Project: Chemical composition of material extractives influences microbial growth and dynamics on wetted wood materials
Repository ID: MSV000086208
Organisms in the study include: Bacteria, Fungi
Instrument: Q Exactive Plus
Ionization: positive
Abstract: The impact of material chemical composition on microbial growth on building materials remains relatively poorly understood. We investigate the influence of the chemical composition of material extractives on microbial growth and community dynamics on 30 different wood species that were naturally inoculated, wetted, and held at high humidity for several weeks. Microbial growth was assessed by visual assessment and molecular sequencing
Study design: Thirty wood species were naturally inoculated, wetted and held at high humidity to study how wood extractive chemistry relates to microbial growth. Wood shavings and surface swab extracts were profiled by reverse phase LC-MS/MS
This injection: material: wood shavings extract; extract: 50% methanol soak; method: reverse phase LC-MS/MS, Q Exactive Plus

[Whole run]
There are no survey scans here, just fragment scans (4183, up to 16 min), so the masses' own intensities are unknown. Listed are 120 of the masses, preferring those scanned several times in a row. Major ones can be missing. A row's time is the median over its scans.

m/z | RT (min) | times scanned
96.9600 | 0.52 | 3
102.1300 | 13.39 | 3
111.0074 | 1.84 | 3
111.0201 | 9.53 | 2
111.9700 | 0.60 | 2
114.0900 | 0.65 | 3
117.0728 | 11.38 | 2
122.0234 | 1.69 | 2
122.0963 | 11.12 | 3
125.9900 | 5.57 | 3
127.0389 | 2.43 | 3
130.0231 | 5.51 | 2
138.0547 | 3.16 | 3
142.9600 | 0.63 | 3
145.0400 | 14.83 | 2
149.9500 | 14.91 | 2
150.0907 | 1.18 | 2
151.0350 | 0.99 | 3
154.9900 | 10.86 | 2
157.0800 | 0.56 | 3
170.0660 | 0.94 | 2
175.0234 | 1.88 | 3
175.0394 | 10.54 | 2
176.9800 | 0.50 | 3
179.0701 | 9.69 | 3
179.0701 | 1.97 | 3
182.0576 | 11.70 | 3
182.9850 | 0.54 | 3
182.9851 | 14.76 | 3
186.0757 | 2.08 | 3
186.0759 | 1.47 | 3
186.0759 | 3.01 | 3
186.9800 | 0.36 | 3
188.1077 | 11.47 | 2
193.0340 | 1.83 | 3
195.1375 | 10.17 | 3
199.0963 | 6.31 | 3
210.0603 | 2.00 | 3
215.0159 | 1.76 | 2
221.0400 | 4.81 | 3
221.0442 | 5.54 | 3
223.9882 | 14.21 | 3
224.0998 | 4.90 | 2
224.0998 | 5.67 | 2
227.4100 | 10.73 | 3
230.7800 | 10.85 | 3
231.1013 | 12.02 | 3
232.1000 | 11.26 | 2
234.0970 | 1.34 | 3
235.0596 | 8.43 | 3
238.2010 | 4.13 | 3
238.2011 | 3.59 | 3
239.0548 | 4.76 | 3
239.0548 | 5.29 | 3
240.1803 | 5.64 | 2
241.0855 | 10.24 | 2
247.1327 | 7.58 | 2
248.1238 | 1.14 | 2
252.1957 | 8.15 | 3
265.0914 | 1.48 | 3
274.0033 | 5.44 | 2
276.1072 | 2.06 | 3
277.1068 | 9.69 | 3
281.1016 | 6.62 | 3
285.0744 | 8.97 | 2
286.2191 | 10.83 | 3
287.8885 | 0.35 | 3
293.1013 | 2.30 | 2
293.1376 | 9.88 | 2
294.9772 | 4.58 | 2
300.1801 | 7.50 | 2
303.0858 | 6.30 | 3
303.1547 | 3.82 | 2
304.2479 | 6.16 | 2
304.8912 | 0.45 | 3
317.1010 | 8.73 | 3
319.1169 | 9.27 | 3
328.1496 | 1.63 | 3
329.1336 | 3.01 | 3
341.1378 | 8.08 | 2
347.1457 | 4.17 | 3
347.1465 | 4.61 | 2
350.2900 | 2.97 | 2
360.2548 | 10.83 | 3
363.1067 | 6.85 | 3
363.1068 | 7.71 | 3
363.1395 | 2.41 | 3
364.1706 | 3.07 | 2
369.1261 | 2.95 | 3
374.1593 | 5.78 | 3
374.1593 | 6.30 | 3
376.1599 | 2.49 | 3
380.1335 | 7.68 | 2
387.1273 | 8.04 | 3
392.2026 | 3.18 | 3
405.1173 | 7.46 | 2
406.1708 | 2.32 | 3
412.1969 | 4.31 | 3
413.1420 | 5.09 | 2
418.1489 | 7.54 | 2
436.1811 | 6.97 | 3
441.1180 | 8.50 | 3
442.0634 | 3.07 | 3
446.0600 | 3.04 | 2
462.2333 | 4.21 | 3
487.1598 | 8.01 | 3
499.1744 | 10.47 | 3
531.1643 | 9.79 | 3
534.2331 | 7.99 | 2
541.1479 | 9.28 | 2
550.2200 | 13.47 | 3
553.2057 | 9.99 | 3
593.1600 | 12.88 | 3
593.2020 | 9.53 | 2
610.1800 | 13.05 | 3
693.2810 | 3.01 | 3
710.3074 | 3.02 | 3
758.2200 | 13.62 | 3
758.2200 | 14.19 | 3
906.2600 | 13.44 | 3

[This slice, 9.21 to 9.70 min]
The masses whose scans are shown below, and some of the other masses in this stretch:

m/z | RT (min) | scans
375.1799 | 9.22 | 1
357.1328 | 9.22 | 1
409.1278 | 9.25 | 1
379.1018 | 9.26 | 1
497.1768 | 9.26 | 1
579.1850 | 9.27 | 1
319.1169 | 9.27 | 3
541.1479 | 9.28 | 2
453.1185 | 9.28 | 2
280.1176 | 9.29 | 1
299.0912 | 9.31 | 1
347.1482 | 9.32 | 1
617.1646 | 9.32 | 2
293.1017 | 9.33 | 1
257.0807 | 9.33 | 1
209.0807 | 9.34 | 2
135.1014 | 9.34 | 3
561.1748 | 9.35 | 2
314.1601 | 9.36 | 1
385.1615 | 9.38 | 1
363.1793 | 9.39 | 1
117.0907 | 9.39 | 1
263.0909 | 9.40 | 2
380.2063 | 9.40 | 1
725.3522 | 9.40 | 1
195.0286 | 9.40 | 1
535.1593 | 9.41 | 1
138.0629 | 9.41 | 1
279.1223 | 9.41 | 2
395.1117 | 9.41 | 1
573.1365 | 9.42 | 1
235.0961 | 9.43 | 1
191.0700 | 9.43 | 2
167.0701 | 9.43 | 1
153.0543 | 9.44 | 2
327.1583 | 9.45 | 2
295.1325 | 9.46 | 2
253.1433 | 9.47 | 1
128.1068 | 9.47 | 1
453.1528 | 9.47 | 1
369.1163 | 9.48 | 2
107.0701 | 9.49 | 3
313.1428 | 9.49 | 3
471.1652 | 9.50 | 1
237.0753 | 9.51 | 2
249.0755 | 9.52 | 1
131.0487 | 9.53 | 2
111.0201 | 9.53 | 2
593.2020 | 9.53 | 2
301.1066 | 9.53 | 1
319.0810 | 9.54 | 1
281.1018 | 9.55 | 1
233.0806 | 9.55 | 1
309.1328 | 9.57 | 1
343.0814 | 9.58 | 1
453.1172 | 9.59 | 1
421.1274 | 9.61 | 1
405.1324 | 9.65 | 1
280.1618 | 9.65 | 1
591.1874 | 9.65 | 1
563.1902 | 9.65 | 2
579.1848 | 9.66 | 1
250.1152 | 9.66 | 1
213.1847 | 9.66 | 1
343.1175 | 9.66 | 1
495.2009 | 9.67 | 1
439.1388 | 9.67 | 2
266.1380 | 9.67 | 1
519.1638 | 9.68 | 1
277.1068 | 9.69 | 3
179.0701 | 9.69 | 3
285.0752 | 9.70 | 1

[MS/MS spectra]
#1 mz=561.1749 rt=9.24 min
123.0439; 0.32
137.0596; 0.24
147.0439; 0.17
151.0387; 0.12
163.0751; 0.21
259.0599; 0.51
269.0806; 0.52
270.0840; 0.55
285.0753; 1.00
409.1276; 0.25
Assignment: C31H29O10+; most likely C31H28O10 as [M+H]+. No structure assigned. Confidence 0.99.
Peak formulas, by exact mass: 409.1276 C23H21O7+; 285.0753 C16H13O5+; 269.0806 C16H13O4+; 259.0599 C14H11O5+; 163.0751 C10H11O2+; 151.0387 C8H7O3+; 147.0439 C9H7O2+; 137.0596 C8H9O2+; 123.0439 C7H7O2+

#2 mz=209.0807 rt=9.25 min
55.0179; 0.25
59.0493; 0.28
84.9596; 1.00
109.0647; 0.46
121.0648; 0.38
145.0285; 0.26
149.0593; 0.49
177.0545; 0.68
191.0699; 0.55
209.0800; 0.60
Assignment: Composition C11H13O4+; not identified further. Confidence 1.00.
Peak formulas, by exact mass: 209.0800 C11H13O4+ precursor; 191.0699 C11H11O3+ (loss of H2O); 177.0545 C10H9O3+ (loss of CH4O); 149.0593 C9H9O2+ (loss of C2H4O2); 145.0285 C9H5O2+; 121.0648 C8H9O+ (loss of C3H4O3); 109.0647 C7H9O+; 59.0493 C3H7O+; 55.0179 C3H3O+
Structure candidates for C11H12O4 [M+H]+, most likely first: Sinapaldehyde, COc1cc(C=CC=O)cc(OC)c1O, p=19%; Methyl ferulate, COC(=O)C=Cc1ccc(O)c(OC)c1, p=6%; not listed, p=75%

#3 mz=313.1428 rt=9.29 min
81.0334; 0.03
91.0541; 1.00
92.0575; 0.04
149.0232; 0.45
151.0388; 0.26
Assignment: [M+H]+ of C19H20O4: Benzyl butyl phthalate, CCCCOC(=O)c1ccccc1C(=O)OCc1ccccc1, or an isomer much like it. Confidence 0.96. Likely class: Benzene and substituted derivatives.
Peak formulas, by exact mass: 151.0388 C8H7O3+; 149.0232 C8H5O3+; 91.0541 C7H7+
Structure candidates for C19H20O4 [M+H]+, most likely first: Benzyl butyl phthalate, CCCCOC(=O)c1ccccc1C(=O)OCc1ccccc1, p=47%; not listed, p=53%

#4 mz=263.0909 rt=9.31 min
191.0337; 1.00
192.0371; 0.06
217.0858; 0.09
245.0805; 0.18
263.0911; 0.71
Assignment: Composition C14H15O5+; not identified further. Confidence 1.00.
Peak formulas, by exact mass: 263.0911 C14H15O5+ precursor; 245.0805 C14H13O4+ (loss of H2O); 217.0858 C13H13O3+ (loss of CH2O2); 191.0337 C10H7O4+ (loss of C4H8O)

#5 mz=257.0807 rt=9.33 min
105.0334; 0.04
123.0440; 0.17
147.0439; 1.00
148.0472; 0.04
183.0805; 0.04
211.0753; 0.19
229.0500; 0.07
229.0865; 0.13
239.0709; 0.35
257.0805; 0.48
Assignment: Composition C15H13O4+; not identified further. Confidence 1.00.
Peak formulas, by exact mass: 257.0805 C15H13O4+ precursor; 239.0709 C15H11O3+ (loss of H2O); 229.0865 C14H13O3+ (loss of CO); 229.0500 C13H9O4+ (loss of C2H4); 211.0753 C14H11O2+ (loss of CH2O2); 183.0805 C13H11O+ (loss of C2H2O3); 147.0439 C9H7O2+; 123.0440 C7H7O2+

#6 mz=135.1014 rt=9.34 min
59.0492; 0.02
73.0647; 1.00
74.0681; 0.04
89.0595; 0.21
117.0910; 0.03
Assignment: Likely 2-(2-Ethoxyethoxy)ethanol, CCOCCOCCO (C6H14O3, [M+H]+). Confidence 0.80. Likely class: Organooxygen compounds.
Peak formulas, by exact mass: 89.0595 C4H9O2+ (loss of C2H6O); 73.0647 C4H9O+ (loss of C2H6O2)
Structure candidates for C6H14O3 [M+H]+, most likely first: 2-(2-Ethoxyethoxy)ethanol, CCOCCOCCO, p=80%; not listed, p=20%

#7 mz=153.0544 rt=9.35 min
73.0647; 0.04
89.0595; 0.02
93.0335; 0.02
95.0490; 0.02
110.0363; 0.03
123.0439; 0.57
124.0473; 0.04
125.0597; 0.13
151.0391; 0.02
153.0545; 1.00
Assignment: Composition C8H9O3+; not identified further. Confidence 1.00.
Peak formulas, by exact mass: 153.0545 C8H9O3+ precursor; 125.0597 C7H9O2+ (loss of CO); 123.0439 C7H7O2+ (loss of CH2O)
Structure candidates for C8H8O3 [M+H]+, most likely first: Vanillin, COc1cc(C=O)ccc1O, p=9%; 2-(methoxymethyl)cyclohexa-2,5-diene-1,4-dione, COCC1=CC(=O)C=CC1=O, p=9%; 3,4-Methylenedioxyanisole, COc1ccc2c(c1)OCO2, p=8%; 4-Hydroxy-2-methoxybenzaldehyde, COc1cc(O)ccc1C=O, p=6%; COc1cccc2c1OCO2, p=4%; not listed, p=64%

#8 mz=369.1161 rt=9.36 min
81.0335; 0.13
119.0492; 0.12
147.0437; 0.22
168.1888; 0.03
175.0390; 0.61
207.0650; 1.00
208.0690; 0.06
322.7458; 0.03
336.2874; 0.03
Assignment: Composition C17H21O9+; not identified further. Confidence 1.00. Likely class: Cinnamic acids and derivatives.
Peak formulas, by exact mass: 207.0650 C11H11O4+; 175.0390 C10H7O3+; 147.0437 C9H7O2+; 119.0492 C8H7O+; 81.0335 C5H5O+

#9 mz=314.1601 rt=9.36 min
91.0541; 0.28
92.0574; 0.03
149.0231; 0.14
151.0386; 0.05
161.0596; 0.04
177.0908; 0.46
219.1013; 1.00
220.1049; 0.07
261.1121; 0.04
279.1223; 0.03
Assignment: C15H24NO6+; most likely C15H20O6 as [M+NH4]+. No structure assigned. Confidence 0.89.
Peak formulas, by exact mass: 219.1013 C13H15O3+; 177.0908 C11H13O2+; 161.0596 C10H9O2+; 151.0386 C8H7O3+; 149.0231 C8H5O3+; 91.0541 C7H7+

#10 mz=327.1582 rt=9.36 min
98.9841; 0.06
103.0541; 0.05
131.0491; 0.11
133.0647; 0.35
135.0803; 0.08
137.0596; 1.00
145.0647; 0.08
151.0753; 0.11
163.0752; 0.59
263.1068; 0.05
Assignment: Composition C20H23O4+; not identified further. Confidence 1.00.
Peak formulas, by exact mass: 263.1068 C18H15O2+; 163.0752 C10H11O2+; 151.0753 C9H11O2+; 145.0647 C10H9O+; 137.0596 C8H9O2+; 135.0803 C9H11O+; 133.0647 C9H9O+; 131.0491 C9H7O+; 103.0541 C8H7+

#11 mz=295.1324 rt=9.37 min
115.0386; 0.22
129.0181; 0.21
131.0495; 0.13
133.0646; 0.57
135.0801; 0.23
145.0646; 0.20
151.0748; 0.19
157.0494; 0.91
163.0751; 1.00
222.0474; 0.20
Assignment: Ranked ion formulas (unconfirmed): C11H23N2O5S+ 0.09.

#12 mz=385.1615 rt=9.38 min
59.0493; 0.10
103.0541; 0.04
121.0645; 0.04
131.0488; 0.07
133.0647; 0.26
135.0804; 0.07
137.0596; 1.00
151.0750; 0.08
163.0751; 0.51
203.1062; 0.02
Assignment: Likely Secoisolariciresinol, COc1cc(CC(CO)C(CO)Cc2ccc(O)c(OC)c2)ccc1O or a close isomer (C20H26O6, [M+Na]+). Confidence 0.76. Likely class: Dibenzylbutane lignans.
Peak formulas, by exact mass: 163.0751 C10H11O2+; 151.0750 C9H11O2+; 137.0596 C8H9O2+; 135.0804 C9H11O+; 133.0647 C9H9O+; 131.0488 C9H7O+; 121.0645 C8H9O+; 59.0493 C3H7O+
Structure candidates for C20H26O6 [M+Na]+, most likely first: Secoisolariciresinol, COc1cc(CC(CO)C(CO)Cc2ccc(O)c(OC)c2)ccc1O, p=46%; Ligraminol E, COc1cc(CC(CO)Oc2ccc(CCCO)cc2OC)ccc1O, p=4%; not listed, p=50%

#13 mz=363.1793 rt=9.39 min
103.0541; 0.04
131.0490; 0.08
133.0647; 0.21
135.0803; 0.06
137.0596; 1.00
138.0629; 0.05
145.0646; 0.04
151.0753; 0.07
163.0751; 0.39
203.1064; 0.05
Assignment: Elutes with scan 12, and the two masses fit one molecule, C20H26O6, as [M+Na]+ there and [M+H]+ here. Formula C20H26O6, ion [M+H]+. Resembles Secoisolariciresinol (COc1cc(CC(CO)C(CO)Cc2ccc(O)c(OC)c2)ccc1O) but not peak for peak; possibly an isomer. Class: Dibenzylbutane lignans.
Peak formulas, by exact mass: 203.1064 C13H15O2+; 163.0751 C10H11O2+; 151.0753 C9H11O2+; 145.0646 C10H9O+; 137.0596 C8H9O2+; 135.0803 C9H11O+; 133.0647 C9H9O+; 131.0490 C9H7O+; 103.0541 C8H7+

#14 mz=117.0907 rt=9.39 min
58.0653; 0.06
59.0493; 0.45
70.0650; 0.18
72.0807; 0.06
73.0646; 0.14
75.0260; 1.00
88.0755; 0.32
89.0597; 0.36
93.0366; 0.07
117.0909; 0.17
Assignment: Losses from the precursor: C2H4 to 89.0597. Fragments with one fitting formula: 89.0597 C4H9O2+, 88.0755 C4H10NO+, 72.0807 C4H10N+, 70.0650 C4H8N+, 59.0493 C3H7O+, 58.0653 C3H8N+. Commonly read as 89.0597 (polyethylene glycol unit), 70.0650 (proline immonium), though other structures fit.

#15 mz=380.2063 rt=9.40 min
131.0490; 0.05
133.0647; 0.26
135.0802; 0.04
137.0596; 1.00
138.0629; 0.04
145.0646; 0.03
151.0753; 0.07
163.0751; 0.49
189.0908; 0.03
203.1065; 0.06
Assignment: Elutes with scan 12, and the two masses fit one molecule, C20H26O6, as [M+Na]+ there and [M+NH4]+ here. [M+NH4]+ of C20H26O6; a weak lead is Secoisolariciresinol, COc1cc(CC(CO)C(CO)Cc2ccc(O)c(OC)c2)ccc1O or something close to it. Confidence 0.60. Likely class: Dibenzylbutane lignans.
Peak formulas, by exact mass: 203.1065 C13H15O2+; 163.0751 C10H11O2+; 151.0753 C9H11O2+; 137.0596 C8H9O2+; 135.0802 C9H11O+; 133.0647 C9H9O+; 131.0490 C9H7O+
Structure candidates for C20H26O6 [M+NH4]+, most likely first: Secoisolariciresinol, COc1cc(CC(CO)C(CO)Cc2ccc(O)c(OC)c2)ccc1O, p=23%; Tetrahydrodehydrodiconiferyl alcohol, COc1cc(CC(CO)c2cc(CCCO)cc(OC)c2O)ccc1O, p=4%; not listed, p=73%

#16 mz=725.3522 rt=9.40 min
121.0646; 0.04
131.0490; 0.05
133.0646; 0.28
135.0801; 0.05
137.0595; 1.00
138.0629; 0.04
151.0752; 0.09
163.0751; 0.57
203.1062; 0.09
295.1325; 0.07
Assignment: Appears at about the same time as scan 12, and together they fit one molecule, C20H26O6, as [M+Na]+ there and [2M+H]+ here. That would make the ion C40H53O12+.
Peak formulas, by exact mass: 295.1325 C19H19O3+; 203.1062 C13H15O2+; 163.0751 C10H11O2+; 151.0752 C9H11O2+; 137.0595 C8H9O2+; 135.0801 C9H11O+; 133.0646 C9H9O+; 131.0490 C9H7O+

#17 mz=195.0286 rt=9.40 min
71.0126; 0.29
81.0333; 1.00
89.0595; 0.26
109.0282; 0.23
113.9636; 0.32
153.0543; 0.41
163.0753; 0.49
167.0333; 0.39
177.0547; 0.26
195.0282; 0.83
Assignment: Best ion formula, uncertain: C9H7O5+. Confidence 0.65.
Peak formulas, by exact mass: 195.0282 C9H7O5+ precursor; 167.0333 C8H7O4+ (loss of CO); 109.0282 C6H5O2+ (loss of C3H2O3); 81.0333 C5H5O+; 71.0126 C3H3O2+

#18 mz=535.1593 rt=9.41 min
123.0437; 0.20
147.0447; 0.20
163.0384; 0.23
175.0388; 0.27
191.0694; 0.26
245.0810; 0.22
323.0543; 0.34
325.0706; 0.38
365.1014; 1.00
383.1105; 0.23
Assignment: Ranked ion formulas (unconfirmed): C29H27O10+ 0.17.

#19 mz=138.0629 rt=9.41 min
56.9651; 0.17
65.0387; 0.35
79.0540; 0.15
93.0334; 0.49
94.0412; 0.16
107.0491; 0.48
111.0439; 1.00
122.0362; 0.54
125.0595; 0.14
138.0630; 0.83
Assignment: Unknown.

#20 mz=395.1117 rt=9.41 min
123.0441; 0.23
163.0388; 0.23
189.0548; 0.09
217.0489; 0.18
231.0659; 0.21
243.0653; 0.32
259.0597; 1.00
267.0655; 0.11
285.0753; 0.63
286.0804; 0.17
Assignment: Ranked ion formulas (unconfirmed): C22H19O7+ 0.59; C14H23N2O9S+ 0.11; C17H19N2O9+ 0.11. Assuming C22H19O7+: assigned ions: 285.0753 C16H13O5+, 267.0655 C16H11O4+, 259.0597 C14H11O5+, 243.0653 C14H11O4+, 231.0659 C13H11O4+, 217.0489 C12H9O4+, 189.0548 C11H9O3+, 163.0388 C9H7O3+, 123.0441 C7H7O2+. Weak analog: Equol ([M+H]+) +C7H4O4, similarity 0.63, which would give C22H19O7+.

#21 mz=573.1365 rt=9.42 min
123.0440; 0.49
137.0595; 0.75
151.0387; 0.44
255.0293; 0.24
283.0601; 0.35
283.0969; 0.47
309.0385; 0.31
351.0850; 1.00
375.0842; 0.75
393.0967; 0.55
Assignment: Ranked ion formulas (unconfirmed): C31H25O11+ 0.16.

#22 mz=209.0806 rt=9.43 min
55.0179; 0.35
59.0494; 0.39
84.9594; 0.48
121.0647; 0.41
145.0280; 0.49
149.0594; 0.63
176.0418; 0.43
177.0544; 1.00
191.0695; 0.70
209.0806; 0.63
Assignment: Level 3: C11H12O4 | [M+H]+ | Sinapaldehyde or isomer | O(C)c1cc(C=CC=O)cc(OC)c1O. Belongs to Phenols.
Peak formulas, by exact mass: 209.0806 C11H13O4+ precursor; 191.0695 C11H11O3+ (loss of H2O); 177.0544 C10H9O3+ (loss of CH4O); 149.0594 C9H9O2+ (loss of C2H4O2); 145.0280 C9H5O2+; 121.0647 C8H9O+ (loss of C3H4O3); 55.0179 C3H3O+

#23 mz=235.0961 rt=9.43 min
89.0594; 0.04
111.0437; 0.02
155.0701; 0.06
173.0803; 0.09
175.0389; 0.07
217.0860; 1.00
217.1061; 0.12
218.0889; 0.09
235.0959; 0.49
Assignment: C13H15O4+; most likely C13H14O4 as [M+H]+. No structure assigned. Confidence 0.92.
Peak formulas, by exact mass: 235.0959 C13H15O4+ precursor; 217.0860 C13H13O3+ (loss of H2O); 175.0389 C10H7O3+ (loss of C3H8O); 155.0701 C8H11O3+ (loss of C5H4O)

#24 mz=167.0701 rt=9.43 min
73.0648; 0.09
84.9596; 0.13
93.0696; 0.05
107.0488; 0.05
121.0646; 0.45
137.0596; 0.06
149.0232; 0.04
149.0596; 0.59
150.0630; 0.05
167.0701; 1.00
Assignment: Level 3: related to the [M+H]+ ion of 5-Methylmellein, Cc1ccc(O)c2c1CC(C)OC2=O, with -C2H2 (-26.0157 Da). So [M+H]+ of C9H10O3. The link is tentative.
Peak formulas, by exact mass: 167.0701 C9H11O3+ precursor; 149.0596 C9H9O2+ (loss of H2O); 121.0646 C8H9O+ (loss of CH2O2); 107.0488 C7H7O+ (loss of C2H4O2); 93.0696 C7H9+ (loss of C2H2O3)

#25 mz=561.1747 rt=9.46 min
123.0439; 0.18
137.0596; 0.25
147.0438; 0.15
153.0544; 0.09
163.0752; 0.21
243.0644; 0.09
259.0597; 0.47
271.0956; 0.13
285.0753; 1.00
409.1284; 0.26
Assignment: C31H29O10+; most likely C31H28O10 as [M+H]+. No structure assigned. Confidence 0.99.
Peak formulas, by exact mass: 409.1284 C23H21O7+; 285.0753 C16H13O5+; 271.0956 C16H15O4+; 259.0597 C14H11O5+; 243.0644 C14H11O4+; 163.0752 C10H11O2+; 153.0544 C8H9O3+; 147.0438 C9H7O2+; 137.0596 C8H9O2+; 123.0439 C7H7O2+

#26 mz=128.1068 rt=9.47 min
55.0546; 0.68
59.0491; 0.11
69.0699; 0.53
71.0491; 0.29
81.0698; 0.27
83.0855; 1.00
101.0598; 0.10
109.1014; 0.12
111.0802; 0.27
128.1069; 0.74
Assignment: Composition C7H14NO+; not identified further. Confidence 0.99.
Peak formulas, by exact mass: 128.1069 C7H14NO+ precursor; 111.0802 C7H11O+ (loss of NH3); 83.0855 C6H11+ (loss of CH3NO); 81.0698 C6H9+ (loss of CH5NO); 71.0491 C4H7O+ (loss of C3H7N); 69.0699 C5H9+ (loss of C2H5NO); 59.0491 C3H7O+ (loss of C4H7N); 55.0546 C4H7+ (loss of C3H7NO)

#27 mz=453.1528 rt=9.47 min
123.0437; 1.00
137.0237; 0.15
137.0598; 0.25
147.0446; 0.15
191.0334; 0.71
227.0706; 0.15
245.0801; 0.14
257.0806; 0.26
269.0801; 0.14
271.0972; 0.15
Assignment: C25H25O8+; most likely C25H24O8 as [M+H]+. No structure assigned. A better scan would help confirm this. Confidence 0.77.
Peak formulas, by exact mass: 271.0972 C16H15O4+; 269.0801 C16H13O4+; 257.0806 C15H13O4+; 245.0801 C14H13O4+; 227.0706 C14H11O3+; 191.0334 C10H7O4+; 147.0446 C9H7O2+; 137.0598 C8H9O2+; 137.0237 C7H5O3+; 123.0437 C7H7O2+
Structure candidates for C25H24O8 [M+H]+, most likely first: COc1cc(C2c3c(O)cc(O)cc3C3C(c4ccc(O)c(O)c4)OCC23)cc(OC)c1O, p=35%; not listed, p=65%

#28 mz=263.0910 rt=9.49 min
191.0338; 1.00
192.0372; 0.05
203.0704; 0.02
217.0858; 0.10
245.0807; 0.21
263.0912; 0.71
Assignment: C14H15O5+; most likely C14H14O5 as [M+H]+. No structure assigned. Confidence 0.99.
Peak formulas, by exact mass: 263.0912 C14H15O5+ precursor; 245.0807 C14H13O4+ (loss of H2O); 217.0858 C13H13O3+ (loss of CH2O2); 191.0338 C10H7O4+ (loss of C4H8O)
Structure candidates for C14H14O5 [M+H]+, most likely first: Khellactone, CC1(C)Oc2ccc3ccc(=O)oc3c2C(O)C1O, p=26%; Rutaretin, CC(C)(O)C1Cc2cc3ccc(=O)oc3c(O)c2O1, p=11%; CC1(C)Oc2ccc3c(=O)ccoc3c2C(O)C1O, p=9%; Smyrindiol, CC(C)(O)C1Oc2cc3oc(=O)ccc3cc2C1O, p=5%; CC1(C)Oc2cc3oc(=O)ccc3cc2C(O)C1O, p=3%; not listed, p=46%

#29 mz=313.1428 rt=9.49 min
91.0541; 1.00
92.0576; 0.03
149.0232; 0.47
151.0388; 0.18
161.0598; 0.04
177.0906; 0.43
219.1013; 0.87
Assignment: [M+H]+ of C19H20O4: Benzyl butyl phthalate, CCCCOC(=O)c1ccccc1C(=O)OCc1ccccc1, or an isomer much like it. Confidence 0.91. Likely class: Benzene and substituted derivatives.
Peak formulas, by exact mass: 219.1013 C13H15O3+ (loss of C6H6O); 177.0906 C11H13O2+; 151.0388 C8H7O3+; 149.0232 C8H5O3+; 91.0541 C7H7+

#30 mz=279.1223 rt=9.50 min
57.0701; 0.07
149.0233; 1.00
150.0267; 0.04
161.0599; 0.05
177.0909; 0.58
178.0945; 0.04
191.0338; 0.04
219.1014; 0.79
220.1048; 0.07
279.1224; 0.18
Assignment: Comes out with scan 9, and together they fit one molecule, C15H20O6, as [M+NH4]+ there and [M+H-H2O]+ here. The ion is then C15H19O5+.
Peak formulas, by exact mass: 279.1224 C15H19O5+ precursor; 219.1014 C13H15O3+ (loss of C2H4O2); 191.0338 C10H7O4+ (loss of C5H12O); 177.0909 C11H13O2+; 161.0599 C10H9O2+; 149.0233 C8H5O3+; 57.0701 C4H9+

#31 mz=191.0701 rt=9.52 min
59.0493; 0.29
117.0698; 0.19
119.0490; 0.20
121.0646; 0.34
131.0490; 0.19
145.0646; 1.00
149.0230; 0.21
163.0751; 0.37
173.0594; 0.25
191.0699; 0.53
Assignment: Composition C11H11O3+; not identified further. Confidence 1.00.
Peak formulas, by exact mass: 191.0699 C11H11O3+ precursor; 173.0594 C11H9O2+ (loss of H2O); 163.0751 C10H11O2+ (loss of CO); 149.0230 C8H5O3+ (loss of C3H6); 145.0646 C10H9O+ (loss of CH2O2); 131.0490 C9H7O+ (loss of C2H4O2); 121.0646 C8H9O+ (loss of C3H2O2); 119.0490 C8H7O+ (loss of C3H4O2); 117.0698 C9H9+ (loss of C2H2O3); 59.0493 C3H7O+

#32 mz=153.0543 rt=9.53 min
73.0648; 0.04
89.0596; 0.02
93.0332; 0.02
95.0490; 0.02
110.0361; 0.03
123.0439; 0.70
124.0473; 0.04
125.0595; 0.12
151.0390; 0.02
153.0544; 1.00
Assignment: Composition C8H9O3+; not identified further. Confidence 1.00.
Peak formulas, by exact mass: 153.0544 C8H9O3+ precursor; 125.0595 C7H9O2+ (loss of CO); 123.0439 C7H7O2+ (loss of CH2O)
Structure candidates for C8H8O3 [M+H]+, most likely first: Vanillin, COc1cc(C=O)ccc1O, p=9%; 2-(methoxymethyl)cyclohexa-2,5-diene-1,4-dione, COCC1=CC(=O)C=CC1=O, p=9%; 3,4-Methylenedioxyanisole, COc1ccc2c(c1)OCO2, p=8%; 4-Hydroxy-2-methoxybenzaldehyde, COc1cc(O)ccc1C=O, p=6%; COc1cccc2c1OCO2, p=4%; not listed, p=64%

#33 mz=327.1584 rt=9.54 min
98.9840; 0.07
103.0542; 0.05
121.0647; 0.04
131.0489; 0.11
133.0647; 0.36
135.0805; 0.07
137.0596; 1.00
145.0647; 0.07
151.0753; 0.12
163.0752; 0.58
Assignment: Elutes with scan 12, and together they fit one molecule, C20H26O6, as [M+Na]+ there and [M+H-2H2O]+ here. That would make the ion C20H23O4+.
Peak formulas, by exact mass: 163.0752 C10H11O2+; 151.0753 C9H11O2+; 145.0647 C10H9O+; 137.0596 C8H9O2+; 135.0805 C9H11O+; 133.0647 C9H9O+; 131.0489 C9H7O+; 121.0647 C8H9O+; 103.0542 C8H7+

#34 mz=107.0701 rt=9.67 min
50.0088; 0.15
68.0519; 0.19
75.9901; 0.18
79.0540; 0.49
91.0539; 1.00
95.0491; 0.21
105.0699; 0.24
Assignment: Composition C4H11O3+; not identified further. A better scan would help confirm this.

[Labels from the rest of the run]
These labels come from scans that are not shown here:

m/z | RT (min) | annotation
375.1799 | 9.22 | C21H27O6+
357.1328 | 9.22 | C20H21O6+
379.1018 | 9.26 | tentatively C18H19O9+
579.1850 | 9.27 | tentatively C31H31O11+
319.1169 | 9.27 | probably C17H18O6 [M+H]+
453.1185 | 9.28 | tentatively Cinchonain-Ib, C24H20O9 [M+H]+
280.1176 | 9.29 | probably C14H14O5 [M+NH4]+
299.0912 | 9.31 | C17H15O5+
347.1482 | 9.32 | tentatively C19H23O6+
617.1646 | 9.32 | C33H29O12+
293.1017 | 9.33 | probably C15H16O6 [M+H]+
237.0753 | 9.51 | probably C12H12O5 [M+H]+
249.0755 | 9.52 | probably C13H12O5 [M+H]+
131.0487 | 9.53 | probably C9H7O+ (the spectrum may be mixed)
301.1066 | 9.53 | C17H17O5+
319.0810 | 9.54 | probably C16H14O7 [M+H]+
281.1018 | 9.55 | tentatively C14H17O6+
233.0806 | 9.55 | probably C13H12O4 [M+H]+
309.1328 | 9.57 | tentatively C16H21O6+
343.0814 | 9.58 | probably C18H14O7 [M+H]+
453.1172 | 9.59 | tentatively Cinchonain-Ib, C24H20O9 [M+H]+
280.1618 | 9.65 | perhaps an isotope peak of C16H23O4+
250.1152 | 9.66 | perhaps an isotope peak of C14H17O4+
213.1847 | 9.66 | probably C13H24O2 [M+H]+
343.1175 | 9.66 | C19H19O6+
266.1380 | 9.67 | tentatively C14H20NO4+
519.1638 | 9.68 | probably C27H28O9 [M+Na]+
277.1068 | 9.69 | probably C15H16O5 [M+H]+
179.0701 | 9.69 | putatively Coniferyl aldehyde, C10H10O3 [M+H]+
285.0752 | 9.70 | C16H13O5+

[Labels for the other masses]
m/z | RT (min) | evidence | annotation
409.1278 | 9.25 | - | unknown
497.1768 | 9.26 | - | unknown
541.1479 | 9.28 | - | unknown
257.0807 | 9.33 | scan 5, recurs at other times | C15H13O4+ (perhaps background, or a peak's tail)
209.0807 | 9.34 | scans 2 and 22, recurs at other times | tentatively Sinapaldehyde or an isomer, C11H12O4 [M+H]+ (perhaps background, or a peak's tail)
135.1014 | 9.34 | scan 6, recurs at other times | likely 2-(2-Ethoxyethoxy)ethanol, C6H14O3 [M+H]+, usually a lab contaminant (perhaps background, or a peak's tail)
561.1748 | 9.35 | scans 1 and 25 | probably C31H28O10 [M+H]+
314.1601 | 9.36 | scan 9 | probably C15H20O6 [M+NH4]+
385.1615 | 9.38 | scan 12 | likely Secoisolariciresinol or an isomer, C20H26O6 [M+Na]+
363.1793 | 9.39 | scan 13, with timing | probably [M+H]+ of the molecule that gives 385.1615 (likely Secoisolariciresinol or an isomer)
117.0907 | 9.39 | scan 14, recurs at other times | unknown (perhaps background, or a peak's tail)
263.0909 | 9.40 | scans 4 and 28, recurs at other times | probably C14H14O5 [M+H]+ (perhaps background, or a peak's tail)
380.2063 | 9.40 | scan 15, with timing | probably [M+NH4]+ of the molecule that gives 385.1615 (likely Secoisolariciresinol or an isomer)
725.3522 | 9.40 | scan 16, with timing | probably [2M+H]+ of the molecule that gives 385.1615 (likely Secoisolariciresinol or an isomer)
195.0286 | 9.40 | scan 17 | tentatively C9H7O5+
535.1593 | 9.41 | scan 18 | unknown
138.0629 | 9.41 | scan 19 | unknown
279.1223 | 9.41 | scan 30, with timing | probably [M+H-H2O]+ of the molecule that gives 314.1601 (C15H20O6)
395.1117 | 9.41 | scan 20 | unknown
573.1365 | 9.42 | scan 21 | unknown
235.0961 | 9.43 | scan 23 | probably C13H14O4 [M+H]+
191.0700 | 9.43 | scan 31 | C11H11O3+
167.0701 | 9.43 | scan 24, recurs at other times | probably C9H10O3 [M+H]+ (perhaps background, or a peak's tail)
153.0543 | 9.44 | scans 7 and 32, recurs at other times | C8H9O3+ (perhaps background, or a peak's tail)
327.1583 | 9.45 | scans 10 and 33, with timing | probably [M+H-2H2O]+ of the molecule that gives 385.1615 (likely Secoisolariciresinol or an isomer)
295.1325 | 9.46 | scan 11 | unknown
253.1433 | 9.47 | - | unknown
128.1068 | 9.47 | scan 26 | C7H14NO+
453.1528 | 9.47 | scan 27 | probably C25H24O8 [M+H]+
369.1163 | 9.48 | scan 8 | C17H21O9+
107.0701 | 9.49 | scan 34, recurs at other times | probably C4H11O3+ (perhaps background, or a peak's tail)
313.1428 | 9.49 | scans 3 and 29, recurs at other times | Benzyl butyl phthalate or an isomer, C19H20O4 [M+H]+, usually a lab contaminant (perhaps background, or a peak's tail)
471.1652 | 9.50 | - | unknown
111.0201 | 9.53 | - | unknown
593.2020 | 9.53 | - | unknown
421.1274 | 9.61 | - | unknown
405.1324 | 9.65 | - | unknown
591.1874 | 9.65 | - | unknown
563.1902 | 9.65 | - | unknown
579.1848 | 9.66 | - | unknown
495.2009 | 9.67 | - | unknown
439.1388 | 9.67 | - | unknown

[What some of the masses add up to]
- At 9.36 min, 2 masses probably come from one molecule, C15H20O6: 314.1601 [M+NH4]+ and 279.1223 [M+H-H2O]+.
- At 9.38 min, 5 masses probably come from one molecule, likely Secoisolariciresinol or an isomer (C20H26O6): 385.1615 [M+Na]+, 363.1793 [M+H]+, 380.2063 [M+NH4]+, 327.1583 [M+H-2H2O]+ and 725.3522 [2M+H]+.